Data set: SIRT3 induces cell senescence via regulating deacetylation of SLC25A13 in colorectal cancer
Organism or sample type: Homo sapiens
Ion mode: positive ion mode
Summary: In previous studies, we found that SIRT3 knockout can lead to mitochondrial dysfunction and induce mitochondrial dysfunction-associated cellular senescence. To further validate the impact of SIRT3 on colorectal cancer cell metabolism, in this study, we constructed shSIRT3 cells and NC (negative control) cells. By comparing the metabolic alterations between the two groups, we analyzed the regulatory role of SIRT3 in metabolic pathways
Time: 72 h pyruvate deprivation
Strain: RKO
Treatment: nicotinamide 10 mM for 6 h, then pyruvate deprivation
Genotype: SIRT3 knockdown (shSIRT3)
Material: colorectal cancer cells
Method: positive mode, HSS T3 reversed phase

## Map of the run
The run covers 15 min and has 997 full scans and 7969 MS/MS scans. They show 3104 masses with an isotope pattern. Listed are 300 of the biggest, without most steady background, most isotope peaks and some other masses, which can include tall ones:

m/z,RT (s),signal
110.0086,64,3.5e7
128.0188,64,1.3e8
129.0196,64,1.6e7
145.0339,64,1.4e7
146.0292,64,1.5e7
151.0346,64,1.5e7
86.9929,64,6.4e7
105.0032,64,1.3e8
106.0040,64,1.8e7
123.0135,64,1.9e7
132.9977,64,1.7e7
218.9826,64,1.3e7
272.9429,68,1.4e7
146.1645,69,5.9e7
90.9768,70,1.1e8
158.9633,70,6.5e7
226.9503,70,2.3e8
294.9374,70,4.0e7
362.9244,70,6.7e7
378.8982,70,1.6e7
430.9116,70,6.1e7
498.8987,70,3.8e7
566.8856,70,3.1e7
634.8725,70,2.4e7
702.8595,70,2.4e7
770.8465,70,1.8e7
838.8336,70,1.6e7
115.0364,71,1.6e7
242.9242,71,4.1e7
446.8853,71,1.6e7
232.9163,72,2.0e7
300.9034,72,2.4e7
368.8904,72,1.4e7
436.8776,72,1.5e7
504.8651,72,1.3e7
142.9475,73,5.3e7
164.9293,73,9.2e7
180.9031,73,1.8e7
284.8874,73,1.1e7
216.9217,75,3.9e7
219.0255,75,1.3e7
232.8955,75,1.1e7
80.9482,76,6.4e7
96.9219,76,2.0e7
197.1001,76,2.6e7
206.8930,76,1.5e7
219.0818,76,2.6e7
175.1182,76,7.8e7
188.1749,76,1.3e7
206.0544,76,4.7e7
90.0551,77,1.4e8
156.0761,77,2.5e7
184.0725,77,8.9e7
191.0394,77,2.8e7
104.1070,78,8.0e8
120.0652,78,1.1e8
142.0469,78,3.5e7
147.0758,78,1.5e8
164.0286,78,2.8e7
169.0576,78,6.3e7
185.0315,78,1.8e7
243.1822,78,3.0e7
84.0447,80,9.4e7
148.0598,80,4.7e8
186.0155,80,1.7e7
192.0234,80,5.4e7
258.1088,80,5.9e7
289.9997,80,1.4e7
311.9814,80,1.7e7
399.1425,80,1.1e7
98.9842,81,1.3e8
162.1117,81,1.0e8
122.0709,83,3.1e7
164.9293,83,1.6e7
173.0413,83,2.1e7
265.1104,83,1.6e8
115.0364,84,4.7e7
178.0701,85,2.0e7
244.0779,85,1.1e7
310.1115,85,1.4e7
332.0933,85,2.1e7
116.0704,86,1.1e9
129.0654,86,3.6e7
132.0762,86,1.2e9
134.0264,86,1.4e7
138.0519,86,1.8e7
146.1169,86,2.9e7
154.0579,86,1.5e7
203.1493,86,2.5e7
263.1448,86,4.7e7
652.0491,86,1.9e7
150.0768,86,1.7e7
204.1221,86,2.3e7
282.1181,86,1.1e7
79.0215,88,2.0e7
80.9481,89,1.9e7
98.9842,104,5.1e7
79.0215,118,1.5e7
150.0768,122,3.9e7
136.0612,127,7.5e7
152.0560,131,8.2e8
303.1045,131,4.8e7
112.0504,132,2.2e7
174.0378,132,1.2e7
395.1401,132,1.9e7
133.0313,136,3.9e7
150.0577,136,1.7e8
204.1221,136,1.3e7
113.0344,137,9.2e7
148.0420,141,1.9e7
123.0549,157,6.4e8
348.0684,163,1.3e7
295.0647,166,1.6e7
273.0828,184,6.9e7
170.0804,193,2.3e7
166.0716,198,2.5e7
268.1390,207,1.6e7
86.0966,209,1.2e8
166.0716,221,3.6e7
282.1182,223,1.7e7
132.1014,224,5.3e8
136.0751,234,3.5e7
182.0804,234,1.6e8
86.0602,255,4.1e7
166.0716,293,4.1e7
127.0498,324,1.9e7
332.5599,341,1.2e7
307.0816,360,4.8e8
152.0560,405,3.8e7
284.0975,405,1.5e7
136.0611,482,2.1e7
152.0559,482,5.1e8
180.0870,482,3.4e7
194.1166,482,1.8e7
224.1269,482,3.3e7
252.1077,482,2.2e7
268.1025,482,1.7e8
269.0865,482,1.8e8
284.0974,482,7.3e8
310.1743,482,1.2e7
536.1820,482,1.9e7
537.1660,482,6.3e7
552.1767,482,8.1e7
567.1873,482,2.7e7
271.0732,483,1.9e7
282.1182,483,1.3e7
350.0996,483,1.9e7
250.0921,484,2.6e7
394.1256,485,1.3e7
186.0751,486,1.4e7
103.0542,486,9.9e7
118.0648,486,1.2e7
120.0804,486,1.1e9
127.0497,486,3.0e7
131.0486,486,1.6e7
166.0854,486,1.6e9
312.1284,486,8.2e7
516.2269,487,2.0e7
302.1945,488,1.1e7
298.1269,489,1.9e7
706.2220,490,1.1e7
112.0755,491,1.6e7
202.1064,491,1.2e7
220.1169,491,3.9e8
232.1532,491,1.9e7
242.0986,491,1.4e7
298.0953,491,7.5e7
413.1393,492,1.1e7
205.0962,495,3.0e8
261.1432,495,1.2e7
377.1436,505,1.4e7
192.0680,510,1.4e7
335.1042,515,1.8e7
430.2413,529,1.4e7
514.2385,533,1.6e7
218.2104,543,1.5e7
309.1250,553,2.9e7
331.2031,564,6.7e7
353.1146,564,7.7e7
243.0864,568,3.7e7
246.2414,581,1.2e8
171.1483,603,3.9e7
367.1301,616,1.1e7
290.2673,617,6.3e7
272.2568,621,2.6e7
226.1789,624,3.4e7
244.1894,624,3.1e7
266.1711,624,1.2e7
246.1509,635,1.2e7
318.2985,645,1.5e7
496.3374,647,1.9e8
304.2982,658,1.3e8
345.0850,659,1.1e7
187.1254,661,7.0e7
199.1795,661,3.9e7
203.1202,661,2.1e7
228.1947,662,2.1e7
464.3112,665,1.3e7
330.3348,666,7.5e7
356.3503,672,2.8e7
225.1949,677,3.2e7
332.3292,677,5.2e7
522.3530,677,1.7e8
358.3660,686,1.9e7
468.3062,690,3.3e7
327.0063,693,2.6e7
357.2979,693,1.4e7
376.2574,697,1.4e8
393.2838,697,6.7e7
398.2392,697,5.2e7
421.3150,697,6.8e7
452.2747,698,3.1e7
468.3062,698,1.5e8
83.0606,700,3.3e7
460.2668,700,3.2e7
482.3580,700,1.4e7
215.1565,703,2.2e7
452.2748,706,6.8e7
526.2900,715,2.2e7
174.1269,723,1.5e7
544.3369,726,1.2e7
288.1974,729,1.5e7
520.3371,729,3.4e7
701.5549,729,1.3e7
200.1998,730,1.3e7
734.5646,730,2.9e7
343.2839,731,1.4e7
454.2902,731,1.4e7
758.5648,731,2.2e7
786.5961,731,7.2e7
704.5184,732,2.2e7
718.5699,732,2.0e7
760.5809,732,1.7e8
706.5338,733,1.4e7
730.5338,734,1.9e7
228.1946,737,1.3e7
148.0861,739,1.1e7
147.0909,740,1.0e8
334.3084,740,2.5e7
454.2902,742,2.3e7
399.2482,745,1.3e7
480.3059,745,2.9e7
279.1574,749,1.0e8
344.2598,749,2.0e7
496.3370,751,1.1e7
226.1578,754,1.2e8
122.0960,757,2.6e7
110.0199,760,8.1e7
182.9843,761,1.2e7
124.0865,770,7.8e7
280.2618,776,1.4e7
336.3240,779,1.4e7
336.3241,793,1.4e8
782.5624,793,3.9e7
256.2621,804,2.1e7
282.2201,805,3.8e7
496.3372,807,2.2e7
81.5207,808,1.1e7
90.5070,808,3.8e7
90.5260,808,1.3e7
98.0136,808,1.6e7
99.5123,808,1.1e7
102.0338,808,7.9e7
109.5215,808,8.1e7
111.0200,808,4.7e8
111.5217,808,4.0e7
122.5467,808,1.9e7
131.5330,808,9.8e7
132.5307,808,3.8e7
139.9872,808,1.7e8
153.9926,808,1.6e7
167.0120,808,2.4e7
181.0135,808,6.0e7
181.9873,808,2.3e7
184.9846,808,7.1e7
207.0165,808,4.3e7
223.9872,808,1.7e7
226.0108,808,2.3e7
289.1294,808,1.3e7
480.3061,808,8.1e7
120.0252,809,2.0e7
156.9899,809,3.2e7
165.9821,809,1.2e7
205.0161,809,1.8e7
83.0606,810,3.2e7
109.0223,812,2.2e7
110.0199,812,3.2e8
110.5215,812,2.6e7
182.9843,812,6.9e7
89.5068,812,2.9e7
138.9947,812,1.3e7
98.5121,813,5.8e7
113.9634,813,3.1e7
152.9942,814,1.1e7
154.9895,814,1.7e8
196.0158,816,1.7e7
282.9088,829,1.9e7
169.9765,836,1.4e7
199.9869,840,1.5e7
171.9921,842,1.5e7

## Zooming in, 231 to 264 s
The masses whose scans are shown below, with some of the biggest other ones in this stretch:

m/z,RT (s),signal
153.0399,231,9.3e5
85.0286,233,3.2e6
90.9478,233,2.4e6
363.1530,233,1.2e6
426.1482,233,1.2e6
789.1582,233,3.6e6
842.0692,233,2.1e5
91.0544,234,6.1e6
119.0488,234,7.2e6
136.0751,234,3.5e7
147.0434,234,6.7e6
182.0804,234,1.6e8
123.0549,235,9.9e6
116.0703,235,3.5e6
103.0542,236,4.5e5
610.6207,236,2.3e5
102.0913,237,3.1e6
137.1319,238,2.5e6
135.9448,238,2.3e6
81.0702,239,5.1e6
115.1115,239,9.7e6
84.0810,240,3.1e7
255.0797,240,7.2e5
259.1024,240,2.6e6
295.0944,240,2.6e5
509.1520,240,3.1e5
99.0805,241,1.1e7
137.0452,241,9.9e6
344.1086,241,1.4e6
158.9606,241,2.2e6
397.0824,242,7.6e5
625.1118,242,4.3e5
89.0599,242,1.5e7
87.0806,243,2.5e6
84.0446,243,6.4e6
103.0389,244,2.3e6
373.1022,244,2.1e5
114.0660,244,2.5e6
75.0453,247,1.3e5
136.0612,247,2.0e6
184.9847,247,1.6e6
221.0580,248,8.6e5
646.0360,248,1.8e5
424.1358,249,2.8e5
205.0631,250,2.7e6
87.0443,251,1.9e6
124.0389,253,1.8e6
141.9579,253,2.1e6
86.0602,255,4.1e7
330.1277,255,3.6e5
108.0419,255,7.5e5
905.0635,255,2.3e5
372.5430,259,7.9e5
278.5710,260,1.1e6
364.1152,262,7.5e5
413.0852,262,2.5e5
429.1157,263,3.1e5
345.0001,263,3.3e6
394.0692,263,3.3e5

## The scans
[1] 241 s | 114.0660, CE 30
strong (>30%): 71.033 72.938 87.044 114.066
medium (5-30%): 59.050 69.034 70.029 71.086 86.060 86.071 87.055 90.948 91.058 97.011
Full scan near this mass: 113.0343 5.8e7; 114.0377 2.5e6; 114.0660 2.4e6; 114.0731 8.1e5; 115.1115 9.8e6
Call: Best ion formula, uncertain: C4H8N3O+. The spectrum may be mixed.

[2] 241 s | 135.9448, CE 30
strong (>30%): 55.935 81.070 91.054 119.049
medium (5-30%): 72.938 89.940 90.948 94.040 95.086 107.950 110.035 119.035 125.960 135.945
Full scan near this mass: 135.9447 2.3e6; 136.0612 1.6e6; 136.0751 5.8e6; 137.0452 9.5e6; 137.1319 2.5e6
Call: Likely inorganic or metal-containing ion. A better scan would help confirm this. Confidence 0.78. The spectrum may be mixed.

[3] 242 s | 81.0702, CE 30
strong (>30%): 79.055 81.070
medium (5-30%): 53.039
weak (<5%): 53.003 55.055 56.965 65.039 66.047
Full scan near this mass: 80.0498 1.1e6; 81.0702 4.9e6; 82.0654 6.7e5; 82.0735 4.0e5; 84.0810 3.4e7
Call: Precursor loses C2H4 to 53.039. Small ions: 79.055 C6H7+.

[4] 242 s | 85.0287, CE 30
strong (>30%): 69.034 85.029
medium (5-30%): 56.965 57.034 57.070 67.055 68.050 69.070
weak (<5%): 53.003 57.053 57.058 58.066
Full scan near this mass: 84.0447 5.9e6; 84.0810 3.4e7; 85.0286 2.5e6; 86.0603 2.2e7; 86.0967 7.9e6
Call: Best ion formula, uncertain: C4H5O2+. The spectrum may be mixed.

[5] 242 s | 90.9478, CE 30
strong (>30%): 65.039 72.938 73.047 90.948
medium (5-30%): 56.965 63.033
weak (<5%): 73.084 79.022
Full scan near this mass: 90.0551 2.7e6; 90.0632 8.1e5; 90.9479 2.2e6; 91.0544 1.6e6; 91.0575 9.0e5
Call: Precursor loses H2O to 72.938. The spectrum may be mixed.

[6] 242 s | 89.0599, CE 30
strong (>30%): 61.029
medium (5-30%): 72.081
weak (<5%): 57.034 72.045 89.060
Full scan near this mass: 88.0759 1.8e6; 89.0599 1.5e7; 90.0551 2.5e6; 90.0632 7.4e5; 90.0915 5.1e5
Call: Likely formula C4H8O2 ([M+H]+, ion C4H9O2+). Confidence 0.76.
Ranked candidates for C4H8O2 [M+H]+: Ethyl acetate, CCOC(C)=O (0.41) | 2-methoxy-3-methyloxirane, COC1OC1C (0.05) | 2-methyloxetan-2-ol, CC1(O)CCO1 (0.04) | none of these (0.50)
Peak formulas, by exact mass: 61.029: C2H5O2+ (loss of C2H4) | 89.060: C4H9O2+ (precursor)

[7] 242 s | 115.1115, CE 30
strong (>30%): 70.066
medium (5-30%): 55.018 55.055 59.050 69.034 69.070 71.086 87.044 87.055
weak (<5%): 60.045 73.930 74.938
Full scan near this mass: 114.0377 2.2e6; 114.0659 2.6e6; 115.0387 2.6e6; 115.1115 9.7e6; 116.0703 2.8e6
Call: Precursor loses C4H8 to 59.050. Small ions: 71.086 C5H11+, 70.066 C4H8N+, 69.070 C5H9+.

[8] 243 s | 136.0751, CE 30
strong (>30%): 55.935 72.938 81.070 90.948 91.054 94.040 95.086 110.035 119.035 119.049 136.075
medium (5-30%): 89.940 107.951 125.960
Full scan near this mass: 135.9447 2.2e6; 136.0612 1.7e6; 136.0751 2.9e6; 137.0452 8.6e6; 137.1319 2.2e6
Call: Ion formula C8H10NO+; adduct and structure open. A better scan would help confirm this. The spectrum may be mixed.

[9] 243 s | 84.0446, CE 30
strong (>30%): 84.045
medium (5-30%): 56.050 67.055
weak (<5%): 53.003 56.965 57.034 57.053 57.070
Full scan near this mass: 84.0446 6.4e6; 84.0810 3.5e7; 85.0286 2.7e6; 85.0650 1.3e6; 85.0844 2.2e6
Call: Likely formula C4H5NO ([M+H]+, ion C4H6NO+). Confidence 0.75. The spectrum may be mixed.
Peak formulas, by exact mass: 53.003: C3HO+ (loss of CH5N) | 56.050: C3H6N+ (loss of CO) | 57.034: C3H5O+ (loss of HCN) | 84.045: C4H6NO+ (precursor)

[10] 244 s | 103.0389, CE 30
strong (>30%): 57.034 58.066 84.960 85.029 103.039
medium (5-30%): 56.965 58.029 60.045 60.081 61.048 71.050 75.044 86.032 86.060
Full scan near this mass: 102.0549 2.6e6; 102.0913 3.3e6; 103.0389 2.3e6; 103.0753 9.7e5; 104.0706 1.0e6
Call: Best ion formula, uncertain: C4H7O3+.

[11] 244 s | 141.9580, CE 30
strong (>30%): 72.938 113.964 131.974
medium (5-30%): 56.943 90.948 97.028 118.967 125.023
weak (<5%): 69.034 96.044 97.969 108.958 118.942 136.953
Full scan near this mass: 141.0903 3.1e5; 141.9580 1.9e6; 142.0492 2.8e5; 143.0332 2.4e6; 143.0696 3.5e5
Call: Likely inorganic or metal-containing ion. Confidence 0.80.

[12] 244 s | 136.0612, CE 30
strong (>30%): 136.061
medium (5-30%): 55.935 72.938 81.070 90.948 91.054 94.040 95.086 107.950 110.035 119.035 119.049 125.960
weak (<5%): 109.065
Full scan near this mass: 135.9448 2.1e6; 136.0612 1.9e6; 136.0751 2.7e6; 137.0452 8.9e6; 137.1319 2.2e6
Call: Best ion formula, uncertain: C5H6N5+. The spectrum may be mixed.

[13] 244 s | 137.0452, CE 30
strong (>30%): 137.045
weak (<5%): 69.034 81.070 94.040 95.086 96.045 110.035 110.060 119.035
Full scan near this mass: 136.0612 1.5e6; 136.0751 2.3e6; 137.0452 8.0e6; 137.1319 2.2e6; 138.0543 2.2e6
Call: Likely formula C5H4N4O ([M+H]+, ion C5H5N4O+).

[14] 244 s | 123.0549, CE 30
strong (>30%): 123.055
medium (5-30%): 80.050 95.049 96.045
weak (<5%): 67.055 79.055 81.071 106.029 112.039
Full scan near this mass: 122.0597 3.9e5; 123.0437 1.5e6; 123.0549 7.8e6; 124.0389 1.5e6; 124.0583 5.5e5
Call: [M+H]+ of C6H6N2O; best candidate, uncertain: Nicotinamide, NC(=O)c1cccnc1. Confidence 0.57. Class: Pyridines and derivatives.
Ranked candidates for C6H6N2O [M+H]+: Nicotinamide, NC(=O)c1cccnc1 (0.57) | none of these (0.43)
Peak formulas, by exact mass: 67.055: C5H7+ (loss of CN2O) | 80.050: C5H6N+ (loss of HNCO) | 96.045: C5H6NO+ (loss of HCN) | 106.029: C6H4NO+ (loss of NH3) | 123.055: C6H7N2O+ (precursor)

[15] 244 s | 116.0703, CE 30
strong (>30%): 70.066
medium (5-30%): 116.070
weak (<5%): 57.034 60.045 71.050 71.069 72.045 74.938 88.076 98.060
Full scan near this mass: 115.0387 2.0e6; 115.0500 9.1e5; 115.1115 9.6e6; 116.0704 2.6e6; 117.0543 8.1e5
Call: Likely Proline, O=C(O)C1CCCN1 (C5H9NO2, [M+H]+). Confidence 0.90. Class: Carboxylic acids and derivatives.
Ranked candidates for C5H9NO2 [M+H]+: Proline, O=C(O)C1CCCN1 (0.90) | none of these (0.10)
Peak formulas, by exact mass: 70.066: C4H8N+ pyrrolinium (proline/pyrrolidine immonium) | 116.070: C5H10NO2+ (precursor)

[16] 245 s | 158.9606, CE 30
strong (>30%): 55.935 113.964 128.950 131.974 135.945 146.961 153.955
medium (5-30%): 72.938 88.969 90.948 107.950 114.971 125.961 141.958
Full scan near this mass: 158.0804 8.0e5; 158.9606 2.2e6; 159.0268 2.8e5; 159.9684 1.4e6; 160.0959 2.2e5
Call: Likely inorganic or metal-containing ion. Confidence 0.80.

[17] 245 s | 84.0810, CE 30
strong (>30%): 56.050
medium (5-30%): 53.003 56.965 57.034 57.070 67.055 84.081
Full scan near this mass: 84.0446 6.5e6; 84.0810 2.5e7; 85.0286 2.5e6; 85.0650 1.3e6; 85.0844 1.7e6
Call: Likely formula C5H9N ([M+H]+, ion C5H10N+). Confidence 0.72.
Ranked candidates for C5H9N [M+H]+: Pentanenitrile, CCCCC#N (0.31) | 2-methyl-3-methylideneazetidine, C=C1CNC1C (0.04) | none of these (0.65)
Peak formulas, by exact mass: 56.050: C3H6N+ (loss of C2H4) | 57.070: C4H9+ (loss of HCN) | 67.055: C5H7+ (loss of NH3) | 84.081: C5H10N+ (precursor)

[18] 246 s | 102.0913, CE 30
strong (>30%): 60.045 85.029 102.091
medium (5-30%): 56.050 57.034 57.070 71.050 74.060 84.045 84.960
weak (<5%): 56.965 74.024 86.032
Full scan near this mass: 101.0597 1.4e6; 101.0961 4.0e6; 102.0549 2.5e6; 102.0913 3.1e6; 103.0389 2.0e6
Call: Ion formula C5H12NO+; adduct and structure open.

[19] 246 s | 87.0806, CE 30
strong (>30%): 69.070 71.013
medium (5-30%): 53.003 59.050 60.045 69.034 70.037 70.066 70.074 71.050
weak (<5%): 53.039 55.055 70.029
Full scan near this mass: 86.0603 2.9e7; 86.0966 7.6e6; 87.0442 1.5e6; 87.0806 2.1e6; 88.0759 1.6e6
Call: Precursor loses H2O to 69.070. Small ions: 71.050 C4H7O+, 69.070 C5H9+, 59.050 C3H7O+. The spectrum may be mixed.

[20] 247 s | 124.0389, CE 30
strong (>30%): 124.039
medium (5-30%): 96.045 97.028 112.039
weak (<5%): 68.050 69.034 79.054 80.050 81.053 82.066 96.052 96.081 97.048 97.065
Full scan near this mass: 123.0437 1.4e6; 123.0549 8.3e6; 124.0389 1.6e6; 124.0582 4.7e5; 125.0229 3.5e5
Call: Best ion formula, uncertain: C6H6NO2+. Confidence 0.61.
Peak formulas, by exact mass: 68.050: C4H6N+ (loss of C2O2) | 69.034: C4H5O+ (loss of C2HNO) | 80.050: C5H6N+ (loss of CO2) | 96.045: C5H6NO+ (loss of CO) | 97.028: C5H5O2+ (loss of HCN) | 124.039: C6H6NO2+ (precursor)

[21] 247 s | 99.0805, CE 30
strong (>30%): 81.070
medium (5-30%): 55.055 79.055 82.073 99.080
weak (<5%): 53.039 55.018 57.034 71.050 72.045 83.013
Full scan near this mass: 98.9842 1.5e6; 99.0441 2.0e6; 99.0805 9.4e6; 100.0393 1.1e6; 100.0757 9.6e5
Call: Likely formula C6H10O ([M+H]+, ion C6H11O+). Confidence 0.79.
Ranked candidates for C6H10O [M+H]+: Cyclohexanone, O=C1CCCCC1 (0.25) | 3-methylcyclopentanone, CC1CCC(=O)C1 (0.08) | 4-hexen-3-one, CC=CC(=O)CC (0.07) | none of these (0.60)
Peak formulas, by exact mass: 55.055: C4H7+ (loss of C2H4O) | 57.034: C3H5O+ (loss of C3H6) | 81.070: C6H9+ (loss of H2O) | 99.080: C6H11O+ (precursor)

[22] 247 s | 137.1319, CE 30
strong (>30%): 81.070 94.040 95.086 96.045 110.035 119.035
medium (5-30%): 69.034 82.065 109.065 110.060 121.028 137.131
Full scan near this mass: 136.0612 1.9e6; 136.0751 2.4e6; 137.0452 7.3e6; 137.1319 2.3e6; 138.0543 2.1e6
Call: Ion formula C10H17+; adduct and structure open. The spectrum may be mixed.

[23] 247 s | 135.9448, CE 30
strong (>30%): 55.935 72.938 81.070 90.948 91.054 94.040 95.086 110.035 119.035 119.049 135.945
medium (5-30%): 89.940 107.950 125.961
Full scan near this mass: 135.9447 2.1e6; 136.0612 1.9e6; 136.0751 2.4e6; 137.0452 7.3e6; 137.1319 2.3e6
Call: Likely inorganic or metal-containing ion. Confidence 0.80. The spectrum may be mixed.

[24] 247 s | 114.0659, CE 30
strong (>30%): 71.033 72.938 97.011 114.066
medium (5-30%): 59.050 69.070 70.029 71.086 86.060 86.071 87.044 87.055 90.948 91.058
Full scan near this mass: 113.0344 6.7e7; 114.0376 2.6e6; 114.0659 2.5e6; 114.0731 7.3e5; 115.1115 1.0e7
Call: Best ion formula, uncertain: C4H8N3O+. The spectrum may be mixed.

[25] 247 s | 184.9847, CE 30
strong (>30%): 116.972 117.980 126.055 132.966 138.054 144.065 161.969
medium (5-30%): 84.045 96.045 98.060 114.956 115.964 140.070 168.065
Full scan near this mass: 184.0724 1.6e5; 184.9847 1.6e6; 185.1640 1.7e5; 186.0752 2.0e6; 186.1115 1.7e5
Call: No annotation.

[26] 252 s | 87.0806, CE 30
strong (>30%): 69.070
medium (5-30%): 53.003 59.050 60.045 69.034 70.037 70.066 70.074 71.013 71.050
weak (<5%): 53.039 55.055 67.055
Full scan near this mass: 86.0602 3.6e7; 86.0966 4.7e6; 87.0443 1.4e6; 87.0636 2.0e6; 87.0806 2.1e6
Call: Precursor loses H2O to 69.070. Small ions: 71.050 C4H7O+, 69.070 C5H9+, 59.050 C3H7O+. The spectrum may be mixed.

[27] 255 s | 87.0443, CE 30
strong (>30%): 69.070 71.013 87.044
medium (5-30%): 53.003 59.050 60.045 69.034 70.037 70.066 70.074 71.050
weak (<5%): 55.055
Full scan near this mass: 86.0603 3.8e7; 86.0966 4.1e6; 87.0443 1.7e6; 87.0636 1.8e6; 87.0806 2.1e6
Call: Small ions: 71.050 C4H7O+, 71.013 C3H3O2+, 69.034 C4H5O+. The spectrum may be mixed.

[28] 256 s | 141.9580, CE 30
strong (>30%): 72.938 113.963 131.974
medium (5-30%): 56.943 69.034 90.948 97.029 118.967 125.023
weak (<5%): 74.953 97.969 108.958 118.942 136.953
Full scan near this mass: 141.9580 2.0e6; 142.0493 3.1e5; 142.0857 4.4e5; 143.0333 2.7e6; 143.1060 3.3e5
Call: Likely inorganic or metal-containing ion. Confidence 0.80.

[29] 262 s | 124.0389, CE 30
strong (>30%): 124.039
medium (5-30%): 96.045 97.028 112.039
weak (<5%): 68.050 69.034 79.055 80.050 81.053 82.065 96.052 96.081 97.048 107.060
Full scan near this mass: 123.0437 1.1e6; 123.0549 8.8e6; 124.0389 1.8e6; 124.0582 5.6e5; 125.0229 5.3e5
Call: Best ion formula, uncertain: C6H6NO2+. Confidence 0.61.
Peak formulas, by exact mass: 68.050: C4H6N+ (loss of C2O2) | 69.034: C4H5O+ (loss of C2HNO) | 80.050: C5H6N+ (loss of CO2) | 96.045: C5H6NO+ (loss of CO) | 97.028: C5H5O2+ (loss of HCN) | 124.039: C6H6NO2+ (precursor)

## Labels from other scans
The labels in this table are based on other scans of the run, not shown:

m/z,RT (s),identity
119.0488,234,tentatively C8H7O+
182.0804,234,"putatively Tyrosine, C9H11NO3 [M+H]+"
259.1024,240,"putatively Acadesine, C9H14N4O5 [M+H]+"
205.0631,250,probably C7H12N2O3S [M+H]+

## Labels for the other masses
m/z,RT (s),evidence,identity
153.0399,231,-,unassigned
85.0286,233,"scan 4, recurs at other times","tentatively C4H5O2+ (the spectrum may be mixed) (perhaps background, or a peak's tail)"
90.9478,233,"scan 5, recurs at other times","unassigned (perhaps background, or a peak's tail)"
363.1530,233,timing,probably [2M+H]+ of the molecule that gives 182.0804 (putatively Tyrosine)
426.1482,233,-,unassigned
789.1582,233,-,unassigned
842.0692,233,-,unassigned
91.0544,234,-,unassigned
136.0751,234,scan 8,probably C8H10NO+ (the spectrum may be mixed)
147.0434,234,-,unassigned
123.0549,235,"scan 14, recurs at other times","tentatively Nicotinamide, C6H6N2O [M+H]+ (perhaps background, or a peak's tail)"
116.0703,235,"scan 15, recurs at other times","likely Proline, C5H9NO2 [M+H]+ (perhaps background, or a peak's tail)"
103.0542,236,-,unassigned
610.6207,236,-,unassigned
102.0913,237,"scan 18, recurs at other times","probably C5H12NO+ (perhaps background, or a peak's tail)"
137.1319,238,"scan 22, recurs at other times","probably C10H17+ (the spectrum may be mixed) (perhaps background, or a peak's tail)"
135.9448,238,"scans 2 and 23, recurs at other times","probably an inorganic or metal-containing ion (perhaps background, or a peak's tail)"
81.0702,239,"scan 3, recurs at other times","unassigned (perhaps background, or a peak's tail)"
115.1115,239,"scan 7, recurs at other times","unassigned (perhaps background, or a peak's tail)"
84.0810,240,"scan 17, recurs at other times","probably C5H9N [M+H]+ (perhaps background, or a peak's tail)"
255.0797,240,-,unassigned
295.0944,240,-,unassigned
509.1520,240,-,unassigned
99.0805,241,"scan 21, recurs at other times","probably C6H10O [M+H]+ (perhaps background, or a peak's tail)"
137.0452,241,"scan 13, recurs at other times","probably C5H4N4O [M+H]+ (perhaps background, or a peak's tail)"
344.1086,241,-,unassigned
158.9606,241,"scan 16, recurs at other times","probably an inorganic or metal-containing ion (perhaps background, or a peak's tail)"
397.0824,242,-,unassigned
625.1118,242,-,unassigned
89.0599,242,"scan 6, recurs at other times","probably C4H8O2 [M+H]+ (perhaps background, or a peak's tail)"
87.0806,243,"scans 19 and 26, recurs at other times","unassigned (perhaps background, or a peak's tail)"
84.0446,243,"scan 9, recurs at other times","probably C4H5NO [M+H]+ (the spectrum may be mixed) (perhaps background, or a peak's tail)"
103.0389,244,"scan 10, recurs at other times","tentatively C4H7O3+ (perhaps background, or a peak's tail)"
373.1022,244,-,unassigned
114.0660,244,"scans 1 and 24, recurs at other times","tentatively C4H8N3O+ (the spectrum may be mixed) (perhaps background, or a peak's tail)"
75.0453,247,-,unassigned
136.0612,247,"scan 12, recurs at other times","tentatively C5H6N5+ (the spectrum may be mixed) (perhaps background, or a peak's tail)"
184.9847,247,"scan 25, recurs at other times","unassigned (perhaps background, or a peak's tail)"
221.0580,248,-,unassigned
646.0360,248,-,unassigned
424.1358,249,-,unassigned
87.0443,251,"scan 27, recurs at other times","unassigned (perhaps background, or a peak's tail)"
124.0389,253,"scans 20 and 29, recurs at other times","tentatively C6H6NO2+ (perhaps background, or a peak's tail)"
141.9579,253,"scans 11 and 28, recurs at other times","probably an inorganic or metal-containing ion (perhaps background, or a peak's tail)"
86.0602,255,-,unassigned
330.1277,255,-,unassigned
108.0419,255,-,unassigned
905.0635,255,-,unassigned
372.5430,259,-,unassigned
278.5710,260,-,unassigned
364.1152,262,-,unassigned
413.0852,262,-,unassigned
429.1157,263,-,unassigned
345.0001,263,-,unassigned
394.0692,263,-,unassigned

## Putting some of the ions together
- At 234 s, 2 masses probably come from one molecule, putatively Tyrosine (C9H11NO3): 182.0804 [M+H]+ and 363.1530 [2M+H]+.